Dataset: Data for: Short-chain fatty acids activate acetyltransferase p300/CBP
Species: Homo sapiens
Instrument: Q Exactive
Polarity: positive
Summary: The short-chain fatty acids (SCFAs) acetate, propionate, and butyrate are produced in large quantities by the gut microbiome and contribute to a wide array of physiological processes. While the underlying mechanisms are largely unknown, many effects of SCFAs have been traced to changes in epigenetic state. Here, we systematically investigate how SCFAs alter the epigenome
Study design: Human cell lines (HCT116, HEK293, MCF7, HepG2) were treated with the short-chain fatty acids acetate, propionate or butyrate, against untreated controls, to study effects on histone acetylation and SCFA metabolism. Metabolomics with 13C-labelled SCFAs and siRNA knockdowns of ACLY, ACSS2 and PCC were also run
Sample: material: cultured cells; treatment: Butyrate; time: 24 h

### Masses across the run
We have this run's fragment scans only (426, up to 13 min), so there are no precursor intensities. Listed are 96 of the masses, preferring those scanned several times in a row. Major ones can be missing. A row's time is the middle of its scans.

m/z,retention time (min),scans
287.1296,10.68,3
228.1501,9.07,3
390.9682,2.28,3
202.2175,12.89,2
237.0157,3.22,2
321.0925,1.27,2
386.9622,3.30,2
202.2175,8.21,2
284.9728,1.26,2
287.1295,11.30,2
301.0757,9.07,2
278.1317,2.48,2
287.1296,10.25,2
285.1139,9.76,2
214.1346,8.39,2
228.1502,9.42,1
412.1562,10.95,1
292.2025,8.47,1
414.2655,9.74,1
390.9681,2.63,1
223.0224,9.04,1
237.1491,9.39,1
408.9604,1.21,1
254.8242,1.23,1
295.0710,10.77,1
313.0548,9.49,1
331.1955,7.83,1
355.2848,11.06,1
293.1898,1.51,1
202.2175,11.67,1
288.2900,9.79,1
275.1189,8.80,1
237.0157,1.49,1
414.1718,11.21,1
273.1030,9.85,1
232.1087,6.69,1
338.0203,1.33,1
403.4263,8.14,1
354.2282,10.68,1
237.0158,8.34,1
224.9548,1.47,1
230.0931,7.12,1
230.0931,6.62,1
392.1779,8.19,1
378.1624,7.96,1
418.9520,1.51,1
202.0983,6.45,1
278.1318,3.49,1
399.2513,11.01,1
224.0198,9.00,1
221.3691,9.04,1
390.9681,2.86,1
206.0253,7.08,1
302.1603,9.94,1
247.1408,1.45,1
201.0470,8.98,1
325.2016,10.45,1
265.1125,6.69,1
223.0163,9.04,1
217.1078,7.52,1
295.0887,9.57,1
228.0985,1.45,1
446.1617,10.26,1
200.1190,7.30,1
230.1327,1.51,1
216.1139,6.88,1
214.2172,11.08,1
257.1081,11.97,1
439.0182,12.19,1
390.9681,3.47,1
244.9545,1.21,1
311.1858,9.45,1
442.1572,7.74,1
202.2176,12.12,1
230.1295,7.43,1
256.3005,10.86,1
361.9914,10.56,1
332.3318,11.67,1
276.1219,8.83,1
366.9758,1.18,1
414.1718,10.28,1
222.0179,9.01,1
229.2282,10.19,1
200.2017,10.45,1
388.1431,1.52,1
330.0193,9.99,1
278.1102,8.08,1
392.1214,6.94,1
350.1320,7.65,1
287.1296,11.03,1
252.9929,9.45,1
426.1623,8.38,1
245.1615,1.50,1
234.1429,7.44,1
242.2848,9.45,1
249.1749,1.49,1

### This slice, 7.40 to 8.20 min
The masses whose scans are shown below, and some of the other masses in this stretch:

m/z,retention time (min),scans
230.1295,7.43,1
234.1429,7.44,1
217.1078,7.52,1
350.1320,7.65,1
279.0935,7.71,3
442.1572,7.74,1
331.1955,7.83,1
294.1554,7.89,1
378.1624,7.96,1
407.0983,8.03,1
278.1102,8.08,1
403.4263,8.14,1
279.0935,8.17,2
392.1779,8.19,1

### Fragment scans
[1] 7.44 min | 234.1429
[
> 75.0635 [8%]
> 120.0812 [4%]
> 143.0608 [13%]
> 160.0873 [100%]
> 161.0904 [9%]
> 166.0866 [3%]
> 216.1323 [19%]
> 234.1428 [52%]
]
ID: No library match. No confident formula. Losses from the precursor: H2O to 216.1323.

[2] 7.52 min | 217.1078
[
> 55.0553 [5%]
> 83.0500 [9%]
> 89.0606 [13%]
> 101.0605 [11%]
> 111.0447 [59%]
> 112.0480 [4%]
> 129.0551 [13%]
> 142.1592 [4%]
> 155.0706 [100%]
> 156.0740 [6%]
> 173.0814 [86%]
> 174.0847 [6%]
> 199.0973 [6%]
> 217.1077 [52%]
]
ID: Tentatively Lactone G (AA-DEG), O=C1CCCCC(=O)OCCOCCO1 (C10H16O5, [M+H]+). (p = 0.63).
Structure candidates for C10H16O5 [M+H]+, most likely first:
Lactone G (AA-DEG), O=C1CCCCC(=O)OCCOCCO1, p=63%
not listed, p=37%
Annotated peaks:
m/z 55.0553 C4H7+
m/z 83.0500 C5H7O+
m/z 89.0606 C4H9O2+
m/z 101.0605 C5H9O2+
m/z 111.0447 C6H7O2+
m/z 129.0551 C6H9O3+
m/z 155.0706 C8H11O3+
m/z 173.0814 C8H13O4+
m/z 199.0973 C10H15O4+
m/z 217.1077 C10H17O5+ (precursor)

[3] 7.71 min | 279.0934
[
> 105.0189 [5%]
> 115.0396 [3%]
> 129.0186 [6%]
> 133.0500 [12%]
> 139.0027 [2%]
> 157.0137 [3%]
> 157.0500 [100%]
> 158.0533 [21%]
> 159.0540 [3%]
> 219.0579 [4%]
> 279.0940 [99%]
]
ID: Tentative composition C18H16OP+. Much of the strong signal is not assigned to this ion.

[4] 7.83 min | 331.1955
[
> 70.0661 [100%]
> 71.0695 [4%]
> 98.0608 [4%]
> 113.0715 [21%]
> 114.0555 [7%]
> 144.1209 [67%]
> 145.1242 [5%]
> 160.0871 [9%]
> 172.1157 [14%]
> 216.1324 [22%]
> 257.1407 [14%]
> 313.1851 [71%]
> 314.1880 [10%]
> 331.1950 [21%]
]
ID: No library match. No confident formula. Losses from the precursor: H2O to 313.1851. By mass alone: 160.0871 C9H10N3+, 114.0555 C5H8NO2+, 113.0715 C5H9N2O+.

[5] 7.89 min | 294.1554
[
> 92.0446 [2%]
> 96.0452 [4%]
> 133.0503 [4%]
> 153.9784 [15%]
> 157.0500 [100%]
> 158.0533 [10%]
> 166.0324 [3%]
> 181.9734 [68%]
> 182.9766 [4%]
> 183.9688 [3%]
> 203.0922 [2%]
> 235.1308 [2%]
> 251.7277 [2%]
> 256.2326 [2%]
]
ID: Tentatively Triethyl citrate, CCOC(=O)CC(O)(CC(=O)OCC)C(=O)OCC (C12H20O7, [M+NH4]+). (p = 0.68). Class: Carboxylic acids and derivatives.
Structure candidates for C12H20O7 [M+NH4]+, most likely first:
Triethyl citrate, CCOC(=O)CC(O)(CC(=O)OCC)C(=O)OCC, p=68%
not listed, p=32%

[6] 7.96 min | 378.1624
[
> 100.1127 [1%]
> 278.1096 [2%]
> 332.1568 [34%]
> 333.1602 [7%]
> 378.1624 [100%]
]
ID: Tentative composition C22H21FN3O2+. (p = 0.60).
Annotated peaks:
m/z 278.1096 C17H13FN3+
m/z 332.1568 C21H19FN3+
m/z 378.1624 C22H21FN3O2+ (precursor)

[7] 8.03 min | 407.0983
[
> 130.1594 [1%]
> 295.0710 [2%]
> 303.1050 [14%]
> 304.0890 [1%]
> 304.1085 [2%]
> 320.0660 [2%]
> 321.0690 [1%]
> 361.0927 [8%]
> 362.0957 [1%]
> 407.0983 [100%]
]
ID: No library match. No confident formula. Losses from the precursor: CH2O2 to 361.0927. By mass alone: 130.1594 C8H20N+.

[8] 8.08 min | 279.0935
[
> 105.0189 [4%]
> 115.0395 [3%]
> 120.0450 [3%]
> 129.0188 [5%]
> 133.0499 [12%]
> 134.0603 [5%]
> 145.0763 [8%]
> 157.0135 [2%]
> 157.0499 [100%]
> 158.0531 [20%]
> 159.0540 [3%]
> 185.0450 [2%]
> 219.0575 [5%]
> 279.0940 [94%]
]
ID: Tentative composition C18H16OP+.

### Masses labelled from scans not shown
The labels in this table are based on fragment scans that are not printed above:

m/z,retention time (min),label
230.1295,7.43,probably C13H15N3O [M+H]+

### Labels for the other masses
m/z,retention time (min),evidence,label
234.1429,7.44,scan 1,unknown
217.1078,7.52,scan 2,"tentatively Lactone G (AA-DEG), C10H16O5 [M+H]+, usually a lab contaminant"
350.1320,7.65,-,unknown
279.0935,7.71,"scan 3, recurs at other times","tentatively C18H16OP+ (the spectrum may be mixed) (perhaps background, or a peak's tail)"
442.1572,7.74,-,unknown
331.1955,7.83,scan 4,unknown
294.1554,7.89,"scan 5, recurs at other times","tentatively Triethyl citrate, C12H20O7 [M+NH4]+, usually a lab contaminant (perhaps background, or a peak's tail)"
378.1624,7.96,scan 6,tentatively C22H21FN3O2+
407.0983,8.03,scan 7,unknown
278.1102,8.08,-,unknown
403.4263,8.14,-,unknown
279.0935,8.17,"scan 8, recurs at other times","tentatively C18H16OP+ (perhaps background, or a peak's tail)"
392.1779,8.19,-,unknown